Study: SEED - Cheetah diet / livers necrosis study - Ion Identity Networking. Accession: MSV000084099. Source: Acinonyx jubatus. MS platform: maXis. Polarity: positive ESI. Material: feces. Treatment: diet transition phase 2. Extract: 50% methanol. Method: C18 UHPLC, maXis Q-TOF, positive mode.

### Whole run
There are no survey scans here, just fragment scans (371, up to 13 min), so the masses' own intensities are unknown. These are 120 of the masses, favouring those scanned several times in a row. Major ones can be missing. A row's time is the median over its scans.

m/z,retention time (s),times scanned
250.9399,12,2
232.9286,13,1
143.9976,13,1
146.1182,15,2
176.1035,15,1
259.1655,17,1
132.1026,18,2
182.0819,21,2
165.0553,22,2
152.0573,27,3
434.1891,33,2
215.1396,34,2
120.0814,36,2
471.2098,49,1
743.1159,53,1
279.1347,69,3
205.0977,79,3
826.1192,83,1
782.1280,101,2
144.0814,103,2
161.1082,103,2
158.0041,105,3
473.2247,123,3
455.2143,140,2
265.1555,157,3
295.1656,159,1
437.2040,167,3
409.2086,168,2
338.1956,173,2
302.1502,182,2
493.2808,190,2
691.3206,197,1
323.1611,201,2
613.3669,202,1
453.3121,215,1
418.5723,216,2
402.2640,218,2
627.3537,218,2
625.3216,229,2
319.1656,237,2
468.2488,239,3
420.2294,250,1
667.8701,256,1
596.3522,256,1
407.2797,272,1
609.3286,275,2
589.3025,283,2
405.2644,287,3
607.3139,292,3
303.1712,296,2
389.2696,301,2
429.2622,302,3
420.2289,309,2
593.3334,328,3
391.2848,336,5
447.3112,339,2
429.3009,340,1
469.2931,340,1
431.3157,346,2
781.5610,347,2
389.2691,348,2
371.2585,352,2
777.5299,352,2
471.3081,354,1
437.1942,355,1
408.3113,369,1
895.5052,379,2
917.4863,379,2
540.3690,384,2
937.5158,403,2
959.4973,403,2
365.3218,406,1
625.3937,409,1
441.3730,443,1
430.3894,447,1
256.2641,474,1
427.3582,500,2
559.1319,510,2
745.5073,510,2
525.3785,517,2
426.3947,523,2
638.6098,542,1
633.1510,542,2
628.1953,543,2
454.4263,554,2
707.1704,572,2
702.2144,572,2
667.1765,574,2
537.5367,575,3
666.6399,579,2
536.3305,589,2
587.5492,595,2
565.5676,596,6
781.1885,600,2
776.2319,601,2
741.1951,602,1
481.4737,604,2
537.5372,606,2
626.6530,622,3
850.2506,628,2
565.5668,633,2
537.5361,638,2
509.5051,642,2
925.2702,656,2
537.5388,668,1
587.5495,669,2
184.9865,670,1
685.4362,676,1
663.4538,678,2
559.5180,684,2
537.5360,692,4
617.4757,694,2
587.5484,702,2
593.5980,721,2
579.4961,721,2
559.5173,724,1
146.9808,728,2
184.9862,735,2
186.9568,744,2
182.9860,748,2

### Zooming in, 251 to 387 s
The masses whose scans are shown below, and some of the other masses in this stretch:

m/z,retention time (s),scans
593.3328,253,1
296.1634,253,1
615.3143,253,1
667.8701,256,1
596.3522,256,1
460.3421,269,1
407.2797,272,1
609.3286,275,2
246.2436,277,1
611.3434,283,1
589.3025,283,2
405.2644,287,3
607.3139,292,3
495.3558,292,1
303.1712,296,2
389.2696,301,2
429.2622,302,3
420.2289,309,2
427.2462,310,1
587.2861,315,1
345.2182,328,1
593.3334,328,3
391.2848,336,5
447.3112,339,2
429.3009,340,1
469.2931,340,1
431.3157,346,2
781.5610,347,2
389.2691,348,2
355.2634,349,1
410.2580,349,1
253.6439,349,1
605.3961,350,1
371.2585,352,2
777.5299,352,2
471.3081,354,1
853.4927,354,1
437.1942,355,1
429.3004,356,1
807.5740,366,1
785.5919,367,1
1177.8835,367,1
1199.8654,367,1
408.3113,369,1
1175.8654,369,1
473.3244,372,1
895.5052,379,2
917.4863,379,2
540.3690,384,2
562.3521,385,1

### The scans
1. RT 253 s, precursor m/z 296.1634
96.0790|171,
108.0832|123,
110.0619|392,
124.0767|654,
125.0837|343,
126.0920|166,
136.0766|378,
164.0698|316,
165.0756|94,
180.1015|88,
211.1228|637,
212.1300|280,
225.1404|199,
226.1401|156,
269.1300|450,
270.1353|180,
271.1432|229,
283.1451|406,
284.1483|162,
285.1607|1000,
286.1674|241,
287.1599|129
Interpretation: Fragments with one fitting formula: 136.0766 C8H10NO+, 126.0920 C7H12NO+, 124.0767 C7H10NO+.

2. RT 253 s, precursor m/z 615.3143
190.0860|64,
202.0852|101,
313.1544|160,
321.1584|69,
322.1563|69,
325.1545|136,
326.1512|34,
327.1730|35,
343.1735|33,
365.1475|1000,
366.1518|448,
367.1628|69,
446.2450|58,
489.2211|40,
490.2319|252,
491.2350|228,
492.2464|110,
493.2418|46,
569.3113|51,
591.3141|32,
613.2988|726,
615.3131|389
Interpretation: [M+Na]+ of C33H44N4O6; best candidate, uncertain: Urobilinogen, CCC1=C(C)C(Cc2[nH]c(Cc3[nH]c(CC4NC(=O)C(C)=C4CC)c(C)c3CCC(=O)O)c(CCC(=O)O)c2C)NC1=O. Likely class: Tetrapyrroles and derivatives.
Structure candidates for C33H44N4O6 [M+Na]+, most likely first:
- Urobilinogen, CCC1=C(C)C(Cc2[nH]c(Cc3[nH]c(CC4NC(=O)C(C)=C4CC)c(C)c3CCC(=O)O)c(CCC(=O)O)c2C)NC1=O (0.60)
- CCC1=C(C)C(Cc2[nH]c(Cc3[nH]c(CC4NC(=O)C(CC)=C4C)c(C)c3CCC(=O)O)c(CCC(=O)O)c2C)NC1=O (0.05)
- not listed (0.35)
Fragment ions:
- m/z 615.3131 C33H44N4NaO6+ precursor
- m/z 569.3113 C32H42N4NaO4+
- m/z 490.2319 C26H33N3NaO5+
- m/z 322.1563 C19H20N3O2+
- m/z 313.1544 C16H22N2NaO3+
- m/z 202.0852 C10H13NNaO2+

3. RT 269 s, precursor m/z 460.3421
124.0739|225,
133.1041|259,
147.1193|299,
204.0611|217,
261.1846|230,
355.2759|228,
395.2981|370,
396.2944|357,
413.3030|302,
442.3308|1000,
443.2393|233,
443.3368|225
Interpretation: Best ion formula, uncertain: C28H46NO4+.

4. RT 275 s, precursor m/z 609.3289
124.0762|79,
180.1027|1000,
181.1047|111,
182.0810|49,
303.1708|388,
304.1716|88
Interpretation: Best ion formula, uncertain: C33H45N4O7+.
Fragment ions:
- m/z 303.1708 C17H23N2O3+
- m/z 180.1027 C10H14NO2+
- m/z 124.0762 C7H10NO+

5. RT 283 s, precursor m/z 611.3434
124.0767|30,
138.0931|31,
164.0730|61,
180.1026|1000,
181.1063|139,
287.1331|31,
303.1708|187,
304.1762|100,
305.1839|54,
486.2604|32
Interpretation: Likely formula C33H46N4O7 ([M+H]+, ion C33H47N4O7+). Likely class: Tetrapyrroles and derivatives.
Fragment ions:
- m/z 305.1839 C12H25N4O5+
- m/z 304.1762 C14H26NO6+
- m/z 303.1708 C17H23N2O3+
- m/z 180.1026 C10H14NO2+

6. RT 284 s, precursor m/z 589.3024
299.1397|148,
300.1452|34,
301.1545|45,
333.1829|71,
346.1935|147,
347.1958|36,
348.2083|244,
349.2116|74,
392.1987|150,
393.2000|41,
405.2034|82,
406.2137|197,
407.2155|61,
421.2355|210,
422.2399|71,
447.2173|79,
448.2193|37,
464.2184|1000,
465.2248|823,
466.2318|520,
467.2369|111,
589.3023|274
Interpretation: Likely formula C33H40N4O6 ([M+H]+, ion C33H41N4O6+). Likely class: Tetrapyrroles and derivatives.
Structure candidates for C33H40N4O6 [M+H]+, most likely first:
- CC=C1C(=CC2=NC(=Cc3[nH]c(CC4NC(=O)C(CC)=C4C)c(C)c3CCC(=O)O)C(CCC(=O)O)=C2C)NC(=O)C1C (in silico) (0.13)
- not listed (0.87)
Fragment ions:
- m/z 589.3023 C33H41N4O6+ precursor
- m/z 464.2184 C26H30N3O5+
- m/z 421.2355 C22H33N2O6+
- m/z 406.2137 C24H28N3O3+
- m/z 405.2034 C21H29N2O6+
- m/z 392.1987 C23H26N3O3+
- m/z 348.2083 C22H26N3O+
- m/z 346.1935 C22H24N3O+
- m/z 333.1829 C18H25N2O4+
- m/z 299.1397 C17H19N2O3+

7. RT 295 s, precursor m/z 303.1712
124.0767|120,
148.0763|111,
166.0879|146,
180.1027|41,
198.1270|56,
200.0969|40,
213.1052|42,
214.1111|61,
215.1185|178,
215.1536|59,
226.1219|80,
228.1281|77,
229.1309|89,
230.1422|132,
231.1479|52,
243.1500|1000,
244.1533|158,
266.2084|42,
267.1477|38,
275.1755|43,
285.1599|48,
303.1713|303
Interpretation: Tentatively CCC1=C(C)C(=O)NC1=Cc1[nH]c(C)c(CCC(=O)O)c1C or a related isomer (C17H22N2O3, [M+H]+). Likely class: Tetrapyrroles and derivatives.
Structure candidates for C17H22N2O3 [M+H]+, most likely first:
- CCC1=C(C)C(=O)NC1=Cc1[nH]c(C)c(CCC(=O)O)c1C (0.10)
- CCC1=C(CC)C(=Cc2[nH]cc(CCC(=O)O)c2C)NC1=O (0.04)
- CCC1=C(C)C(=O)NC1=Cc1cc(C)c(CCCC(=O)O)[nH]1 (0.03)
- not listed (0.83)
Fragment ions:
- m/z 303.1713 C17H23N2O3+ precursor
- m/z 285.1599 C17H21N2O2+
- m/z 275.1755 C16H23N2O2+
- m/z 243.1500 C15H19N2O+
- m/z 230.1422 C14H18N2O+•
- m/z 215.1185 C13H15N2O+
- m/z 180.1027 C10H14NO2+
- m/z 166.0879 C9H12NO2+
- m/z 148.0763 C9H10NO+
- m/z 124.0767 C7H10NO+

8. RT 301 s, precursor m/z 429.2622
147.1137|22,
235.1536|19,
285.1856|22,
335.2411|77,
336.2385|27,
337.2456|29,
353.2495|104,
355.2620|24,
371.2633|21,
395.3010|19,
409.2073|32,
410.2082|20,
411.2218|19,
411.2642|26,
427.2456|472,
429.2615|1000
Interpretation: The ion is C24H38NaO5+. This scan alone may not settle the call.

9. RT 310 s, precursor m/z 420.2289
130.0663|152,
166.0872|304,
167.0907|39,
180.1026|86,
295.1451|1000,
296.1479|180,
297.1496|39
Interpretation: Best ion formula, uncertain: C25H30N3O3+.
Fragment ions:
- m/z 295.1451 C18H19N2O2+
- m/z 180.1026 C10H14NO2+
- m/z 166.0872 C9H12NO2+
- m/z 130.0663 C9H8N+

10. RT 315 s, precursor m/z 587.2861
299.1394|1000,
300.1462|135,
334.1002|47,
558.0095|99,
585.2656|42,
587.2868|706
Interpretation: Best ion formula, uncertain: C33H39N4O6+. This scan alone may not settle the call.
Structure candidates for C33H38N4O6 [M+H]+, most likely first:
- C=CC1=C(C)C(=O)NC1=Cc1[nH]c(Cc2[nH]c(CC3=NC(=O)C(CC)=C3C)c(C)c2CCC(=O)O)c(CCC(=O)O)c1C (0.27)
- not listed (0.73)
Fragment ions:
- m/z 587.2868 C33H39N4O6+ precursor
- m/z 300.1462 C14H22NO6+
- m/z 299.1394 C17H19N2O3+

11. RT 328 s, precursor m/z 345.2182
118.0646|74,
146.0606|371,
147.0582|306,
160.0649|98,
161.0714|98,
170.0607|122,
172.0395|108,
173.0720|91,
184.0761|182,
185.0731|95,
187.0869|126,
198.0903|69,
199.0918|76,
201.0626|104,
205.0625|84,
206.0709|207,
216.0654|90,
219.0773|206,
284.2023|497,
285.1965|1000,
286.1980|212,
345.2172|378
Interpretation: Likely formula C20H28N2O3 ([M+H]+, ion C20H29N2O3+).
Fragment ions:
- m/z 345.2172 C20H29N2O3+ precursor
- m/z 285.1965 C18H25N2O+
- m/z 284.2023 C19H26NO+
- m/z 219.0773 C11H11N2O3+
- m/z 205.0625 C10H9N2O3+
- m/z 187.0869 C11H11N2O+
- m/z 184.0761 C12H10NO+
- m/z 173.0720 C10H9N2O+
- m/z 172.0395 C10H6NO2+
- m/z 170.0607 C11H8NO+
- m/z 161.0714 C9H9N2O+
- m/z 146.0606 C9H8NO+

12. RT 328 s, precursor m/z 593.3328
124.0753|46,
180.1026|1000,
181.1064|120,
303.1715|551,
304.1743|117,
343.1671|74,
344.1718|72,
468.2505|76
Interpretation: [M+H]+ of C33H44N4O6; best candidate, uncertain: Urobilinogen, CCC1=C(C)C(Cc2[nH]c(Cc3[nH]c(CC4NC(=O)C(C)=C4CC)c(C)c3CCC(=O)O)c(CCC(=O)O)c2C)NC1=O. Likely class: Tetrapyrroles and derivatives.
Structure candidates for C33H44N4O6 [M+H]+, most likely first:
- Urobilinogen, CCC1=C(C)C(Cc2[nH]c(Cc3[nH]c(CC4NC(=O)C(C)=C4CC)c(C)c3CCC(=O)O)c(CCC(=O)O)c2C)NC1=O (0.65)
- CCC1=C(C)C(Cc2[nH]c(Cc3[nH]c(CC4NC(=O)C(CC)=C4C)c(C)c3CCC(=O)O)c(CCC(=O)O)c2C)NC1=O (0.06)
- not listed (0.29)
Fragment ions:
- m/z 468.2505 C26H34N3O5+
- m/z 343.1671 C19H23N2O4+
- m/z 303.1715 C17H23N2O3+
- m/z 180.1026 C10H14NO2+
- m/z 124.0753 C7H10NO+

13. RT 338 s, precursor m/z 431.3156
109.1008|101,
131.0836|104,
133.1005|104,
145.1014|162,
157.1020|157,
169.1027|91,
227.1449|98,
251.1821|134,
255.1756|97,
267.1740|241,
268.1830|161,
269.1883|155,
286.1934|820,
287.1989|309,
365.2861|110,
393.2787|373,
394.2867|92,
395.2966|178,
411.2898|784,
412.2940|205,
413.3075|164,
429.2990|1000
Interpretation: The ion is C27H43O4+.

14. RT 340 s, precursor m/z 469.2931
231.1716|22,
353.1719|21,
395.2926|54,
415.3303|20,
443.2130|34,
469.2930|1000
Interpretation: The ion is C27H42NaO5+. Another ion of the same compound would help confirm this.

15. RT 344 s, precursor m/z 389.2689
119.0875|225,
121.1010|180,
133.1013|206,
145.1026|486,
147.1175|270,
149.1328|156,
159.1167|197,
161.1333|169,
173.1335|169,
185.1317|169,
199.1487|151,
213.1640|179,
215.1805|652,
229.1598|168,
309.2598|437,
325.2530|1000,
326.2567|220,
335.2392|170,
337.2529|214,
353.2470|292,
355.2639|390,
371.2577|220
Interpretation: Tentatively 3,12-Diketocholanic acid, CC(CCC(=O)O)C1CCC2C3CCC4CC(=O)CCC4(C)C3CC(=O)C12C or a related isomer (C24H36O4, [M+H]+).
Structure candidates for C24H36O4 [M+H]+, most likely first:
- 3,12-Diketocholanic acid, CC(CCC(=O)O)C1CCC2C3CCC4CC(=O)CCC4(C)C3CC(=O)C12C (0.40)
- 7,12-Dioxo-5beta-cholan-24-oic acid, CC(CCC(=O)O)C1CCC2C3C(=O)CC4CCCCC4(C)C3CC(=O)C12C (0.04)
- not listed (0.56)
Fragment ions:
- m/z 335.2392 C24H31O+
- m/z 325.2530 C23H33O+
- m/z 309.2598 C23H33+
- m/z 229.1598 C16H21O+
- m/z 215.1805 C16H23+
- m/z 213.1640 C16H21+
- m/z 199.1487 C15H19+
- m/z 173.1335 C13H17+
- m/z 161.1333 C12H17+
- m/z 159.1167 C12H15+
- m/z 149.1328 C11H17+
- m/z 147.1175 C11H15+
- m/z 145.1026 C11H13+
- m/z 133.1013 C10H13+
- m/z 121.1010 C9H13+

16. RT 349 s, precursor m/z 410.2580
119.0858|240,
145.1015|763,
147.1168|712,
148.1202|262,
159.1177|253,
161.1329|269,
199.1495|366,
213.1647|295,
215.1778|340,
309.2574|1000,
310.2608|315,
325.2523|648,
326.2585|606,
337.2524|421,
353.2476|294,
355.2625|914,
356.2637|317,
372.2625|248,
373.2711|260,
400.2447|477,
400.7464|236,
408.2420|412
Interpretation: Fragments with one fitting formula: 161.1329 C12H17+, 159.1177 C12H15+, 147.1168 C11H15+, 145.1015 C11H13+, 119.0858 C9H11+.

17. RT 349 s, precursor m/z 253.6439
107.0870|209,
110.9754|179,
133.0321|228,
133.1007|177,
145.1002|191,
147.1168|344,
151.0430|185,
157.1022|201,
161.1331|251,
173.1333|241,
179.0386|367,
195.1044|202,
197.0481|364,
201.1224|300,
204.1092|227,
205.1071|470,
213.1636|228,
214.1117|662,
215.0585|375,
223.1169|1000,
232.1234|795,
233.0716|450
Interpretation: Unknown.

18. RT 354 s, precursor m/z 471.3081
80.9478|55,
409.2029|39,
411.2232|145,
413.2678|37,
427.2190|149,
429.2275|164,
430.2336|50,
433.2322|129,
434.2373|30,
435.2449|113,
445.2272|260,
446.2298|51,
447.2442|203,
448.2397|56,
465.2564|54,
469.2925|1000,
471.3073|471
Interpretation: Best ion formula, uncertain: C27H44NaO5+. Another ion of the same compound would help confirm this.

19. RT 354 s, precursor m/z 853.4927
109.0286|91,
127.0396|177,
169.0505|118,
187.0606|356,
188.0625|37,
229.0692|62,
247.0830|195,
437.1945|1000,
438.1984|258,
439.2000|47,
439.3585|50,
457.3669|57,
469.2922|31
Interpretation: Likely formula C45H72O15 ([M+H]+, ion C45H73O15+).

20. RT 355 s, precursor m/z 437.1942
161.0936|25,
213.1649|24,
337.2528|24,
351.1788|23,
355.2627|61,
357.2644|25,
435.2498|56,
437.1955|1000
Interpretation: The ion is C24H30NaO6+. This scan alone may not settle the call.

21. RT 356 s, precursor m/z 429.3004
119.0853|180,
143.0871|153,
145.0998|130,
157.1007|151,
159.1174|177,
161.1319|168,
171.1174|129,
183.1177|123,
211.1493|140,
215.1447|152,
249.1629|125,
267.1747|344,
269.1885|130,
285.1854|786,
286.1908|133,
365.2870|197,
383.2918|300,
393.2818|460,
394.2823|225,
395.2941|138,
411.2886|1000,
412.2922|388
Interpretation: The ion is C27H41O4+.
Fragment ions:
- m/z 393.2818 C27H37O2+
- m/z 365.2870 C26H37O+
- m/z 285.1854 C19H25O2+
- m/z 267.1747 C19H23O+
- m/z 215.1447 C15H19O+
- m/z 211.1493 C16H19+
- m/z 183.1177 C14H15+
- m/z 171.1174 C13H15+
- m/z 159.1174 C12H15+
- m/z 143.0871 C11H11+
- m/z 119.0853 C9H11+

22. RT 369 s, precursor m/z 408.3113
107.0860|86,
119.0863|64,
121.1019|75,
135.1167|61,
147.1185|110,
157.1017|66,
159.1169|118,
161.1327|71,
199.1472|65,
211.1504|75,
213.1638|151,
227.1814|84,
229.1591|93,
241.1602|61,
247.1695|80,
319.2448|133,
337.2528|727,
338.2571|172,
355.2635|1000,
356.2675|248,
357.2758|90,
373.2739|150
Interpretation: Tentatively 7alpha-hydroxy-3-oxo-5beta-cholan-24-oate, CC(CCC(=O)O)C1CCC2C3C(O)CC4CC(=O)CCC4(C)C3CCC12C or a related isomer (C24H38O4, [M+NH4]+). Likely class: Steroids and steroid derivatives.
Structure candidates for C24H38O4 [M+NH4]+, most likely first:
- 7alpha-hydroxy-3-oxo-5beta-cholan-24-oate, CC(CCC(=O)O)C1CCC2C3C(O)CC4CC(=O)CCC4(C)C3CCC12C (0.40)
- 12alpha-hydroxy-3-oxo-5beta-cholan-24-oate, CC(CCC(=O)O)C1CCC2C3CCC4CC(=O)CCC4(C)C3CC(O)C12C (0.24)
- 3beta-Hydroxy-11-oxo-5beta-cholan-24-oic Acid, CC(CCC(=O)O)C1CCC2C3CCC4CC(O)CCC4(C)C3C(=O)CC12C (0.06)
- CC(CCC(=O)O)C1CCC2C3CC(=O)C4CC(O)CCC4(C)C3CCC12C (0.05)
- not listed (0.25)
Fragment ions:
- m/z 373.2739 C24H37O3+
- m/z 355.2635 C24H35O2+
- m/z 337.2528 C24H33O+
- m/z 319.2448 C24H31+
- m/z 247.1695 C16H23O2+
- m/z 213.1638 C16H21+
- m/z 161.1327 C12H17+
- m/z 159.1169 C12H15+
- m/z 157.1017 C12H13+
- m/z 147.1185 C11H15+
- m/z 135.1167 C10H15+
- m/z 121.1019 C9H13+
- m/z 119.0863 C9H11+
- m/z 107.0860 C8H11+

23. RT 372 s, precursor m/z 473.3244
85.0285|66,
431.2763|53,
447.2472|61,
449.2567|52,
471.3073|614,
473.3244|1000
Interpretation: The ion is C27H46NaO5+. This scan alone may not settle the call.

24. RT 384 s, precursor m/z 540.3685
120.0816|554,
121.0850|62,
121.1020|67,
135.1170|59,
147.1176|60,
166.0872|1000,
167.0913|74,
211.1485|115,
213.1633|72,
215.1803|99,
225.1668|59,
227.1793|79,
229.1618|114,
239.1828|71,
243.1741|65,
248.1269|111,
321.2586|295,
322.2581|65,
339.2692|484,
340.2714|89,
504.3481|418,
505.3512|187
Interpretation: [M+H]+, C33H49NO5, CC(CCC(=O)NC(Cc1ccccc1)C(=O)O)C1CCC2C3CCC4CC(O)CCC4(C)C3CC(O)C12C, Phe-DCA [level 2] The isomer Phenylalanine conjugated chenodeoxycholic acid (CC(CCC(=O)NC(Cc1ccccc1)C(=O)O)C1CCC2C3C(O)CC4CC(O)CCC4(C)C3CCC12C) fits about as well.
Fragment ions:
- m/z 504.3481 C33H46NO3+
- m/z 339.2692 C24H35O+
- m/z 321.2586 C24H33+
- m/z 215.1803 C16H23+
- m/z 211.1485 C16H19+
- m/z 166.0872 C9H12NO2+
- m/z 147.1176 C11H15+
- m/z 135.1170 C10H15+
- m/z 121.1020 C9H13+
- m/z 120.0816 C8H10N+

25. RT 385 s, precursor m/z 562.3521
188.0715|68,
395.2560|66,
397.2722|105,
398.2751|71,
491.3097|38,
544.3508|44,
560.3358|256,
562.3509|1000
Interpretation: Appears at about the same time as scan 24, and the two masses fit one molecule, C33H49NO5, as [M+H]+ there and [M+Na]+ here. So this ion is probably C33H49NNaO5+.

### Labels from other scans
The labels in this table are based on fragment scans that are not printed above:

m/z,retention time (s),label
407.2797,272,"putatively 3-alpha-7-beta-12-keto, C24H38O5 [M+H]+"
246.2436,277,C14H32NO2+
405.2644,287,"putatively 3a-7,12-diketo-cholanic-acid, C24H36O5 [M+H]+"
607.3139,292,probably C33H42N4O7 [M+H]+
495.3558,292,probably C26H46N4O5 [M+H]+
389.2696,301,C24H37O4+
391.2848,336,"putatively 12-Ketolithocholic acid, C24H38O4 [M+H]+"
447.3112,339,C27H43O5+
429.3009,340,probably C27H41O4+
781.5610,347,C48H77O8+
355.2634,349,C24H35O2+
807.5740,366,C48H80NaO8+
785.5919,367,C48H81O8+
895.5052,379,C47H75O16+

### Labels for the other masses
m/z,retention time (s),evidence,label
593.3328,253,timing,probably [M+H]+ of the molecule that gives 615.3143 (tentatively Urobilinogen)
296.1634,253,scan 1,unknown
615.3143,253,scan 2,"tentatively Urobilinogen, C33H44N4O6 [M+Na]+"
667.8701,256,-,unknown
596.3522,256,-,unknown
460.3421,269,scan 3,tentatively C28H46NO4+
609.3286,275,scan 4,tentatively C33H45N4O7+
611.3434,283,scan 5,probably C33H46N4O7 [M+H]+
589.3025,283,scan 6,probably C33H40N4O6 [M+H]+
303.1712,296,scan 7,"tentatively CCC1=C(C)C(=O)NC1=Cc1[nH]c(C)c(CCC(=O)O)c1C or an isomer, C17H22N2O3 [M+H]+"
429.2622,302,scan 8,probably C24H38NaO5+
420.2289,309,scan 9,tentatively C25H30N3O3+
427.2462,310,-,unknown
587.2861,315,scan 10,tentatively C33H39N4O6+
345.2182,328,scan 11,probably C20H28N2O3 [M+H]+
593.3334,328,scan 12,"tentatively Urobilinogen, C33H44N4O6 [M+H]+"
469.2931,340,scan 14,probably C27H42NaO5+
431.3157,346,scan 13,probably C27H43O4+
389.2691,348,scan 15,"tentatively 3,12-Diketocholanic acid or an isomer, C24H36O4 [M+H]+"
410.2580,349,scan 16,unknown
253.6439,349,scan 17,unknown
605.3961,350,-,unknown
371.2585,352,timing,"probably [M+H-H2O]+ of the molecule that gives 389.2691 (tentatively 3,12-Diketocholanic acid or an isomer)"
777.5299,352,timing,"probably [2M+H]+ of the molecule that gives 389.2691 (tentatively 3,12-Diketocholanic acid or an isomer)"
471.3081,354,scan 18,tentatively C27H44NaO5+
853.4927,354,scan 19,probably C45H72O15 [M+H]+
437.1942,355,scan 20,probably C24H30NaO6+
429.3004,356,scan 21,C27H41O4+
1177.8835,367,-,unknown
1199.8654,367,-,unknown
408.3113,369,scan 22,"tentatively 7alpha-hydroxy-3-oxo-5beta-cholan-24-oate or an isomer, C24H38O4 [M+NH4]+"
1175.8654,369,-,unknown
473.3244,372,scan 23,probably C27H46NaO5+
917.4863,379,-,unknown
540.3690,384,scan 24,"putatively Phe-DCA or an isomer, C33H49NO5 [M+H]+"
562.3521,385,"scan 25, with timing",probably [M+Na]+ of the molecule that gives 540.3690 (putatively Phe-DCA or an isomer)

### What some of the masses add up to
- At 253 s, 2 masses probably come from one molecule, tentatively Urobilinogen (C33H44N4O6): 615.3143 [M+Na]+ and 593.3328 [M+H]+.
- At 348 s, 3 masses probably come from one molecule, tentatively 3,12-Diketocholanic acid or an isomer (C24H36O4): 389.2691 [M+H]+, 371.2585 [M+H-H2O]+ and 777.5299 [2M+H]+.
- At 384 s, 2 masses probably come from one molecule, putatively Phe-DCA or an isomer (C33H49NO5): 540.3690 [M+H]+ and 562.3521 [M+Na]+.